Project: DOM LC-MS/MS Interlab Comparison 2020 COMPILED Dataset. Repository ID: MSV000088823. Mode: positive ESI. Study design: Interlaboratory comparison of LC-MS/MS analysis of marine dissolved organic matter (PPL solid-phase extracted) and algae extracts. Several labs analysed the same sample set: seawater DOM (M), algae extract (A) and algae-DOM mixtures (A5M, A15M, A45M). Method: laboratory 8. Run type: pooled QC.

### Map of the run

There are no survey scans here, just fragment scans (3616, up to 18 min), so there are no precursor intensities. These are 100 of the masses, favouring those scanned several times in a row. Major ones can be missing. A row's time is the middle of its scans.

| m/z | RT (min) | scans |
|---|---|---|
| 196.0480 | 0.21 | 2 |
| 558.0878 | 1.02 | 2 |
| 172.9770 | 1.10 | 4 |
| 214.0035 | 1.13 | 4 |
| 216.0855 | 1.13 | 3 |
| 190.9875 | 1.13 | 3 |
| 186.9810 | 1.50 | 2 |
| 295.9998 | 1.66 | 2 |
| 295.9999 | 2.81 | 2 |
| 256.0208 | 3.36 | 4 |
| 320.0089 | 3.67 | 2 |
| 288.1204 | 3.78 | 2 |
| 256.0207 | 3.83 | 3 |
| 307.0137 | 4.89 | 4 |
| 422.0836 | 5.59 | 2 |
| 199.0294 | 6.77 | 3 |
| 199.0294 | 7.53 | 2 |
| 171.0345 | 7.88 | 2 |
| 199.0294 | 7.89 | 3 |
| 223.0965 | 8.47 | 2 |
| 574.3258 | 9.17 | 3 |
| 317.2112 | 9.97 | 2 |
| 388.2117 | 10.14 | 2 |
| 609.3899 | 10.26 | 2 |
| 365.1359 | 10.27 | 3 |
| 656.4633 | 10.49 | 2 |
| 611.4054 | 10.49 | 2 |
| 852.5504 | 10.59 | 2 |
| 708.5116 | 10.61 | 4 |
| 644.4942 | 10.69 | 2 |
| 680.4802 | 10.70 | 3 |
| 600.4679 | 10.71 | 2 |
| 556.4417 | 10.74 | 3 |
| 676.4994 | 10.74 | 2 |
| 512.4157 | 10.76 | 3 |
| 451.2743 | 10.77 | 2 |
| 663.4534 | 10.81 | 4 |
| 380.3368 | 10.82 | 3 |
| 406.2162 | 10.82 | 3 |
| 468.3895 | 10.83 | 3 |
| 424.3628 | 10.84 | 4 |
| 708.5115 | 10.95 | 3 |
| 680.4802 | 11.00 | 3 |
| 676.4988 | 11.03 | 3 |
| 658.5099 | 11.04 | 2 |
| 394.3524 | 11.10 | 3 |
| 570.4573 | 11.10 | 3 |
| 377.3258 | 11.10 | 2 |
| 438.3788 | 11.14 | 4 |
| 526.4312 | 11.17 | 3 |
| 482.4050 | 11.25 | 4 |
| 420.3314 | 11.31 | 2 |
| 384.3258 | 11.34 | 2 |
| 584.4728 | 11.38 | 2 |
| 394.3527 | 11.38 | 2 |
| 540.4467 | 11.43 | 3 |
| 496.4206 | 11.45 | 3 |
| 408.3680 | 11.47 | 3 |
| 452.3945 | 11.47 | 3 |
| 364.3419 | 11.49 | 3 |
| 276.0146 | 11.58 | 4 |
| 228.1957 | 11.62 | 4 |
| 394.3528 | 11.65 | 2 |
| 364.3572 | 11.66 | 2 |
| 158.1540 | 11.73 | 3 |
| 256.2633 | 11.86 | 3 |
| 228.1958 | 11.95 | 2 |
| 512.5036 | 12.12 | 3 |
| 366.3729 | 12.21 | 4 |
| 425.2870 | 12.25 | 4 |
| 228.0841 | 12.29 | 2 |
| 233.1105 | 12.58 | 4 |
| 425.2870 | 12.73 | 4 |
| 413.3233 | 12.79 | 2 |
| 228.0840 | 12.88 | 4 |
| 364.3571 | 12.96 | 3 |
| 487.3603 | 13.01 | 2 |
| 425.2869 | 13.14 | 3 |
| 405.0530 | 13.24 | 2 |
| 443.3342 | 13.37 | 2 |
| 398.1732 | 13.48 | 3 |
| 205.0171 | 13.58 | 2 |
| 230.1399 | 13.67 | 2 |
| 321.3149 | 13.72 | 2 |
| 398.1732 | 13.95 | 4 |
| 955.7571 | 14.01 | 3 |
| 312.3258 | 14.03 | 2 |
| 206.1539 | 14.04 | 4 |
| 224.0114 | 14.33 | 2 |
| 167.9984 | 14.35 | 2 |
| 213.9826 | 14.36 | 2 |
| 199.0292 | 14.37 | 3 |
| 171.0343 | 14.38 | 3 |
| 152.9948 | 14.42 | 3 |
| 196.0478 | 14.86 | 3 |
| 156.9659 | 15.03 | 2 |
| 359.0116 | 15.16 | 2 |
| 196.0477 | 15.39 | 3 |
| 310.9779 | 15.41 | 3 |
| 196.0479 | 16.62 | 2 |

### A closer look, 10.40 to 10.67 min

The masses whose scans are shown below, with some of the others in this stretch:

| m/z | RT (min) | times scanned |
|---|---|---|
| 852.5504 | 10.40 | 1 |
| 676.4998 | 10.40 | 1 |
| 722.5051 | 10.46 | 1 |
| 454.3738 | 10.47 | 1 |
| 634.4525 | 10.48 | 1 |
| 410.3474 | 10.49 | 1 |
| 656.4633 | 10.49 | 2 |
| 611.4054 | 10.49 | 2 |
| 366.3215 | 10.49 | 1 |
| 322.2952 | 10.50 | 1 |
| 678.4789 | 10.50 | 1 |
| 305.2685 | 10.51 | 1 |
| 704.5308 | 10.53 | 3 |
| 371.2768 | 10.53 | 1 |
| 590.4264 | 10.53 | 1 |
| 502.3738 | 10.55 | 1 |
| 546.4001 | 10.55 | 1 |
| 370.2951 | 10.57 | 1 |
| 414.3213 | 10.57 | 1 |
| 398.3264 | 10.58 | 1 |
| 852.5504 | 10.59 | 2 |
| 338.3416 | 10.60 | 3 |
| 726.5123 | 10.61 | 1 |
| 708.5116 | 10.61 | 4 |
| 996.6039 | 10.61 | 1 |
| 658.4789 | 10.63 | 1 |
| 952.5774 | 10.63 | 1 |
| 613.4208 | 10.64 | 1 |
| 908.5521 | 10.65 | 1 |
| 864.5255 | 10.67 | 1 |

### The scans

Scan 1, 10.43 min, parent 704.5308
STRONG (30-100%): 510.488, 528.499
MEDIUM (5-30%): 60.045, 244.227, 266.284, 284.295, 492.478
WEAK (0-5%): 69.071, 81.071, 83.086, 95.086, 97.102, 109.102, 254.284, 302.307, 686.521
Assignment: [M+H]+ of C38H73NO10; a weak lead is Alpha-Galactouronosylceramide II, CCCCCCCCCCCCCCCC(O)C(COC1OC(C(=O)O)C(O)C(O)C1O)NC(=O)C(O)CCCCCCCCCCCC or something close to it. Estimated probability 0.70. Class: Sphingolipids.
Annotated peaks:
  528.499 C32H66NO4+
  510.488 C32H64NO3+
  492.478 C32H62NO2+
  284.295 C18H38NO+
  266.284 C18H36N+
  244.227 C14H30NO2+
  109.102 C8H13+
  95.086 C7H11+
  60.045 C2H6NO+

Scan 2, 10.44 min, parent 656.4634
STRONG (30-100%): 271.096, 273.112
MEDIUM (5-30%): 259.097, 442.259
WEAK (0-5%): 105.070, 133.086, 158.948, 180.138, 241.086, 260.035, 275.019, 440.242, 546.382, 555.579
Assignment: Formula candidates: C38H62N3O6+ 0.41. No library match.

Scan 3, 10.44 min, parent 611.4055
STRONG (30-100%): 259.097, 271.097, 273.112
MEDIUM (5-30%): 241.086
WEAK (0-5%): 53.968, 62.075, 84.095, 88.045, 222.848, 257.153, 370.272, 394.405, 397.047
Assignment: Likely 6'',7''-dihydro-5',5'''-dicapsaicin, COc1cc(CNC(=O)CCCCC=CC(C)C)cc(-c2cc(CNC(=O)CCCCCCC(C)C)cc(OC)c2O)c1O (C36H54N2O6, [M+H]+). Estimated probability 0.70. Class: Benzene and substituted derivatives.
Chance of each structure for C36H54N2O6 [M+H]+:
  70% 6'',7''-dihydro-5',5'''-dicapsaicin, COc1cc(CNC(=O)CCCCC=CC(C)C)cc(-c2cc(CNC(=O)CCCCCCC(C)C)cc(OC)c2O)c1O
  30% not listed
Annotated peaks:
  273.112 C16H17O4+
  271.097 C16H15O4+
  259.097 C15H15O4+
  241.086 C15H13O3+

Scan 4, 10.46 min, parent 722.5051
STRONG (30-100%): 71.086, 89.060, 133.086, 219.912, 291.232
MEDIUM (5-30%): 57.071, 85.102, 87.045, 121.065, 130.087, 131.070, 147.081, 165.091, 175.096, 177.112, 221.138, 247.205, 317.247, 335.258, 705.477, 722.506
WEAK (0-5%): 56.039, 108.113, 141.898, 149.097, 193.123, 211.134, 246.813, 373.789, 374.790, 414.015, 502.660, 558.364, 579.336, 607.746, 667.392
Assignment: Ion formula C37H72NO12+; adduct and structure open. Estimated probability 0.98. Class: Phenol ethers.
Annotated peaks:
  722.506 C37H72NO12+ (precursor)
  335.258 C21H35O3+
  317.247 C21H33O2+
  291.232 C19H31O2+
  221.138 C10H21O5+
  211.134 C12H19O3+
  193.123 C12H17O2+
  177.112 C8H17O4+
  175.096 C8H15O4+
  165.091 C10H13O2+
  149.097 C10H13O+
  147.081 C10H11O+
  133.086 C6H13O3+
  131.070 C6H11O3+
  121.065 C8H9O+
  89.060 C4H9O2+
  87.045 C4H7O2+
  85.102 C6H13+
  71.086 C5H11+
  57.071 C4H9+

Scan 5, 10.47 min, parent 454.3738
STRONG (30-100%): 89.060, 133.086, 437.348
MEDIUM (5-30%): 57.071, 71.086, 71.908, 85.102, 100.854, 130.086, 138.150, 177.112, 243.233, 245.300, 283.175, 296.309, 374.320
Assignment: [M+NH4]+ of C23H48O7; a weak lead is CCCCCCCCCCCOCCOCCOCCOCCOCCOCCO or something close to it. Estimated probability 0.66.
Annotated peaks:
  437.348 C23H49O7+ loss of NH3
  283.175 C12H27O7+
  243.233 C15H31O2+
  177.112 C8H17O4+
  133.086 C6H13O3+
  89.060 C4H9O2+
  85.102 C6H13+
  71.086 C5H11+
  57.071 C4H9+

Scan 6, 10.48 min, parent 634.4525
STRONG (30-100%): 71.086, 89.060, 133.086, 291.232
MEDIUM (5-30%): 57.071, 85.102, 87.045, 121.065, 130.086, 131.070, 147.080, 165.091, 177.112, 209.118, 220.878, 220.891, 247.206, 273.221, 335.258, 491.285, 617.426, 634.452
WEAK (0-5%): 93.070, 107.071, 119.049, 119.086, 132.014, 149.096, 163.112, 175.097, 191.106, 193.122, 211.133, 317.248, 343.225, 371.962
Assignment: Ion formula C33H64NO10+; adduct and structure open. Estimated probability 1.00.
Annotated peaks:
  634.452 C33H64NO10+ (precursor)
  617.426 C33H61O10+ loss of NH3
  491.285 C24H43O10+
  273.221 C19H29O+
  247.206 C17H27O+
  209.118 C12H17O3+
  177.112 C8H17O4+
  165.091 C10H13O2+
  147.080 C10H11O+
  133.086 C6H13O3+
  131.070 C6H11O3+
  121.065 C8H9O+
  89.060 C4H9O2+
  87.045 C4H7O2+
  85.102 C6H13+
  71.086 C5H11+
  57.071 C4H9+

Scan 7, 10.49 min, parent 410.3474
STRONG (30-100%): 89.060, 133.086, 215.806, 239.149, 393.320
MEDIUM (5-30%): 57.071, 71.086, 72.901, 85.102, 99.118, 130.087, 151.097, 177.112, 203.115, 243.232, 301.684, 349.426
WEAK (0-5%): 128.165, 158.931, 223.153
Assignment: Ion formula C21H48NO6+; adduct and structure open. Estimated probability 1.00. Class: Organooxygen compounds.
Annotated peaks:
  239.149 C10H23O6+
  151.097 C6H15O4+
  99.118 C7H15+
  85.102 C6H13+
  71.086 C5H11+
  57.071 C4H9+

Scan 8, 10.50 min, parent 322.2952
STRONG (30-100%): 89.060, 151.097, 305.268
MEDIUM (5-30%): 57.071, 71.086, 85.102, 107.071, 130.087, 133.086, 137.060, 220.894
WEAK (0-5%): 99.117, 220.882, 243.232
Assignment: [M+NH4]+ of C17H36O4; probably 2-[2-(2-undecoxyethoxy)ethoxy]ethanol, CCCCCCCCCCCOCCOCCOCCO or a near isomer. Estimated probability 0.72.
Annotated peaks:
  151.097 C6H15O4+
  107.071 C4H11O3+
  85.102 C6H13+
  71.086 C5H11+
  57.071 C4H9+

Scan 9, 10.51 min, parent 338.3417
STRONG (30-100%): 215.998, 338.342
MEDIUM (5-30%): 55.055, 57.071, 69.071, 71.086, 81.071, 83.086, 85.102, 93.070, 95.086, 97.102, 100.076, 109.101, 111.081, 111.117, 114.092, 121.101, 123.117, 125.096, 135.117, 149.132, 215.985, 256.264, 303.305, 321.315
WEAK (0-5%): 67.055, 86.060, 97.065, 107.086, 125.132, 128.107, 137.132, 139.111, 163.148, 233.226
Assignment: Ion formula C22H44NO+; adduct and structure open. Estimated probability 1.00.
Annotated peaks:
  338.342 C22H44NO+ (precursor)
  321.315 C22H41O+ loss of NH3
  303.305 C22H39+ loss of H2O + NH3
  256.264 C16H34NO+ loss of C6H10
  163.148 C12H19+
  149.132 C11H17+
  139.111 C9H15O+
  137.132 C10H17+
  135.117 C10H15+
  128.107 C7H14NO+
  125.132 C9H17+
  125.096 C8H13O+
  123.117 C9H15+
  121.101 C9H13+
  114.092 C6H12NO+
  111.117 C8H15+
  111.081 C7H11O+
  109.101 C8H13+
  107.086 C8H11+
  100.076 C5H10NO+
  97.102 C7H13+
  97.065 C6H9O+
  95.086 C7H11+
  93.070 C7H9+
  86.060 C4H8NO+
  85.102 C6H13+
  83.086 C6H11+
  81.071 C6H9+
  71.086 C5H11+
  69.071 C5H9+
  67.055 C5H7+
  57.071 C4H9+
  55.055 C4H7+

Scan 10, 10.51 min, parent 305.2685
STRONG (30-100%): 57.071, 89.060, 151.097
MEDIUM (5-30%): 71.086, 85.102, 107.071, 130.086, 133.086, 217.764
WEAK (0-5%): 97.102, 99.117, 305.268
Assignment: Elutes with scan 8, and together they fit one molecule, C17H36O4, as [M+NH4]+ there and [M+H]+ here. [M+H]+ of C17H36O4; probably 2-[2-(2-undecoxyethoxy)ethoxy]ethanol, CCCCCCCCCCCOCCOCCOCCO or a near isomer. Estimated probability 0.71.
Annotated peaks:
  305.268 C17H37O4+ (precursor)
  151.097 C6H15O4+
  107.071 C4H11O3+
  85.102 C6H13+
  71.086 C5H11+
  57.071 C4H9+

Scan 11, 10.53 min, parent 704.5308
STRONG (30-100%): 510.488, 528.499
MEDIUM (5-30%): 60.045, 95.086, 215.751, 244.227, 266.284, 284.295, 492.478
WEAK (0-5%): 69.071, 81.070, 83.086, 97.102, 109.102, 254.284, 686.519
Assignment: [M+H]+ of C38H73NO10; a weak lead is Alpha-Galactouronosylceramide II, CCCCCCCCCCCCCCCC(O)C(COC1OC(C(=O)O)C(O)C(O)C1O)NC(=O)C(O)CCCCCCCCCCCC or something close to it. Estimated probability 0.69.
Annotated peaks:
  528.499 C32H66NO4+
  510.488 C32H64NO3+
  492.478 C32H62NO2+
  284.295 C18H38NO+
  266.284 C18H36N+
  244.227 C14H30NO2+
  95.086 C7H11+
  81.070 C6H9+
  60.045 C2H6NO+

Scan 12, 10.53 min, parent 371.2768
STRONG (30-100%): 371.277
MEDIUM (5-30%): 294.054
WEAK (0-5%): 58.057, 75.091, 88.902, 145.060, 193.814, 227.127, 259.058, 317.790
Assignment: Ion formula C19H40NaO5+; adduct and structure open. Another ion of the same compound would help confirm this.

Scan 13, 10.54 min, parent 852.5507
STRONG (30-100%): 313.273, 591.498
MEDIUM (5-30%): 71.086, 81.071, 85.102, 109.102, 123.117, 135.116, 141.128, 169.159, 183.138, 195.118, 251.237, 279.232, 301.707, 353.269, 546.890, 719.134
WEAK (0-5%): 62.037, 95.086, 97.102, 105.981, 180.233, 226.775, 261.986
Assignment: Formula: undetermined. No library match.

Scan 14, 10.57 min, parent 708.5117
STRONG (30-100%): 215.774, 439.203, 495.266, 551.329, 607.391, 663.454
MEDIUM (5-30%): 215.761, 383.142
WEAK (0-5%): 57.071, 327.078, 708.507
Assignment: Formula candidates: C44H71NO4P+ 0.20. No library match.

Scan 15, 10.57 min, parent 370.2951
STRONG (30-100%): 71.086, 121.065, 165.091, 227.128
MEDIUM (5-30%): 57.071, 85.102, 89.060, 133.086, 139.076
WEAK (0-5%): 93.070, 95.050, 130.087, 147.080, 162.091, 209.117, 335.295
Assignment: C21H40NO4+; most likely C21H36O4 as [M+NH4]+. No structure assigned. Estimated probability 0.97.
Chance of each structure for C21H36O4 [M+NH4]+:
  29% CCCCCCC(C)(C)c1ccc(OCCOCCOCCO)cc1
  71% not listed
Annotated peaks:
  227.128 C12H19O4+
  165.091 C10H13O2+
  139.076 C8H11O2+
  121.065 C8H9O+
  93.070 C7H9+
  85.102 C6H13+
  71.086 C5H11+
  57.071 C4H9+

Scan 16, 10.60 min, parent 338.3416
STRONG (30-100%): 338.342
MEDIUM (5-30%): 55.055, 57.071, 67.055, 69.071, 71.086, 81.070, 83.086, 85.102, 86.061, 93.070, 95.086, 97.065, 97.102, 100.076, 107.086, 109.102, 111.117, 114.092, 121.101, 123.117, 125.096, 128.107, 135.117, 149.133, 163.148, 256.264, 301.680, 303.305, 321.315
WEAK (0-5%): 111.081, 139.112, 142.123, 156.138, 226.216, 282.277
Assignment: C22H44NO+; most likely C22H43NO as [M+H]+. No structure assigned. Estimated probability 0.94. Class: Fatty Acyls.
Annotated peaks:
  338.342 C22H44NO+ (precursor)
  303.305 C22H39+ loss of H2O + NH3
  256.264 C16H34NO+ loss of C6H10
  226.216 C14H28NO+
  163.148 C12H19+
  156.138 C9H18NO+
  149.133 C11H17+
  142.123 C8H16NO+
  139.112 C9H15O+
  135.117 C10H15+
  128.107 C7H14NO+
  125.096 C8H13O+
  123.117 C9H15+
  121.101 C9H13+
  114.092 C6H12NO+
  111.117 C8H15+
  111.081 C7H11O+
  109.102 C8H13+
  107.086 C8H11+
  100.076 C5H10NO+
  97.102 C7H13+
  97.065 C6H9O+
  95.086 C7H11+
  93.070 C7H9+
  86.061 C4H8NO+
  85.102 C6H13+
  83.086 C6H11+
  81.070 C6H9+
  71.086 C5H11+
  69.071 C5H9+
  67.055 C5H7+
  57.071 C4H9+
  55.055 C4H7+

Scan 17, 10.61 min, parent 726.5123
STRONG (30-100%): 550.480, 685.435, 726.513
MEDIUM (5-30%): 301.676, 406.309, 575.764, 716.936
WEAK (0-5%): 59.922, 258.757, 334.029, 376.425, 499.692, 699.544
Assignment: Ion formula C38H73NNaO10+; adduct and structure open. Another ion of the same compound would help confirm this.

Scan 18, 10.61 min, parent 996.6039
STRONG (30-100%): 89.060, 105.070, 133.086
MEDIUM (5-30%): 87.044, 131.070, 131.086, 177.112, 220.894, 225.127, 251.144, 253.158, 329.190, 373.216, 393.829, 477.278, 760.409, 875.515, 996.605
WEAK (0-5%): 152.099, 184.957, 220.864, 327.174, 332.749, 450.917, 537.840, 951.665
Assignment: Formula: undetermined. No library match.

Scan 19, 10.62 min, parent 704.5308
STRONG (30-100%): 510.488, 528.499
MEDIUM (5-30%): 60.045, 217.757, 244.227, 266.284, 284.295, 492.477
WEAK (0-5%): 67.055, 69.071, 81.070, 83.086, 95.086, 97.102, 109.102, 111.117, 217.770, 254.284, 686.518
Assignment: [M+H]+ of C38H73NO10; a weak lead is Alpha-Galactouronosylceramide II, CCCCCCCCCCCCCCCC(O)C(COC1OC(C(=O)O)C(O)C(O)C1O)NC(=O)C(O)CCCCCCCCCCCC or something close to it. Estimated probability 0.70. Class: Sphingolipids.
Annotated peaks:
  528.499 C32H66NO4+
  510.488 C32H64NO3+
  284.295 C18H38NO+
  266.284 C18H36N+
  254.284 C17H36N+
  244.227 C14H30NO2+
  95.086 C7H11+
  60.045 C2H6NO+

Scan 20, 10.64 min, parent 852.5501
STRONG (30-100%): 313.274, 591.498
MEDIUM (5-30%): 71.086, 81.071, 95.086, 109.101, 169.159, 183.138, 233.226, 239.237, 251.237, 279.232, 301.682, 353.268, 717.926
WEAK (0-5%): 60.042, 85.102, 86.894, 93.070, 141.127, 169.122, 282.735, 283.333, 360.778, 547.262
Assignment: Formula: undetermined. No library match.

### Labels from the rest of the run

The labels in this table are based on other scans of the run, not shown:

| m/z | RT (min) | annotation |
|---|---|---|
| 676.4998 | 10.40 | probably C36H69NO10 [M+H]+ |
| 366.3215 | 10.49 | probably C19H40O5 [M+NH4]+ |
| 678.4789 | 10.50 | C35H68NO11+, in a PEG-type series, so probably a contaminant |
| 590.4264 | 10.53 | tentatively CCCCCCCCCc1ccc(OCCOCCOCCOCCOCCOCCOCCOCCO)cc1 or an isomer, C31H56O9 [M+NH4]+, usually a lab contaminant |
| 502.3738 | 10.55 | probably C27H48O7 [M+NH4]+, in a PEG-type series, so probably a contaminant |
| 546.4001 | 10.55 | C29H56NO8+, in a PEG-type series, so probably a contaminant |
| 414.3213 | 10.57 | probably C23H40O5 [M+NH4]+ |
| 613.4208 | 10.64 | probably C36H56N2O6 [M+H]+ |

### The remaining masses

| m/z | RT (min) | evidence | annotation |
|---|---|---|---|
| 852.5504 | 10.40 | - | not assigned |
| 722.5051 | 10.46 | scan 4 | C37H72NO12+, in a PEG-type series, so probably a contaminant |
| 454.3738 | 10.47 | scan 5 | tentatively CCCCCCCCCCCOCCOCCOCCOCCOCCOCCO or an isomer, C23H48O7 [M+NH4]+, usually a lab contaminant |
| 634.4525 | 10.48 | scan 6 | C33H64NO10+, in a PEG-type series, so probably a contaminant |
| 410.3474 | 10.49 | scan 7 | C21H48NO6+ |
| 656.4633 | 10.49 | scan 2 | not assigned |
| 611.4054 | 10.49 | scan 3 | likely 6'',7''-dihydro-5',5'''-dicapsaicin, C36H54N2O6 [M+H]+ |
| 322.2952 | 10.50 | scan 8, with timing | probably [M+NH4]+ of the molecule that gives 305.2685 (likely 2-[2-(2-undecoxyethoxy)ethoxy]ethanol or an isomer), usually a lab contaminant |
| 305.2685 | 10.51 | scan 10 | likely 2-[2-(2-undecoxyethoxy)ethoxy]ethanol or an isomer, C17H36O4 [M+H]+, usually a lab contaminant |
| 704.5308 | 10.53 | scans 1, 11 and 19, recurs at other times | tentatively Alpha-Galactouronosylceramide II or an isomer, C38H73NO10 [M+H]+ (perhaps background, or a peak's tail) |
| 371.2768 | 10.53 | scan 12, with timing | probably [M+Na]+ of the molecule that gives 366.3215 (C19H40O5) |
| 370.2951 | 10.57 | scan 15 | probably C21H36O4 [M+NH4]+ |
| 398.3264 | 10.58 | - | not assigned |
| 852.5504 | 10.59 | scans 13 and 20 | not assigned |
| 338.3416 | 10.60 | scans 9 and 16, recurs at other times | probably C22H43NO [M+H]+ (perhaps background, or a peak's tail) |
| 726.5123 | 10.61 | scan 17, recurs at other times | probably C38H73NNaO10+ (perhaps background, or a peak's tail) |
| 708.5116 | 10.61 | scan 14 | not assigned |
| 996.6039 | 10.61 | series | probably an ethoxylated polymer, in a series with steps of C2H4O |
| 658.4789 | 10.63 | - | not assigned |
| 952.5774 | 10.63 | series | probably an ethoxylated polymer, in a series with steps of C2H4O |
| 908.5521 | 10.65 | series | probably an ethoxylated polymer, in a series with steps of C2H4O |
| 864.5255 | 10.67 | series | probably an ethoxylated polymer, in a series with steps of C2H4O |

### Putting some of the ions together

- At 10.49 min, 2 masses probably come from one molecule, C19H40O5: 366.3215 [M+NH4]+ and 371.2768 [M+Na]+.
- At 10.51 min, 2 masses probably come from one molecule, likely 2-[2-(2-undecoxyethoxy)ethoxy]ethanol or an isomer (C17H36O4), usually a lab contaminant: 305.2685 [M+H]+ and 322.2952 [M+NH4]+.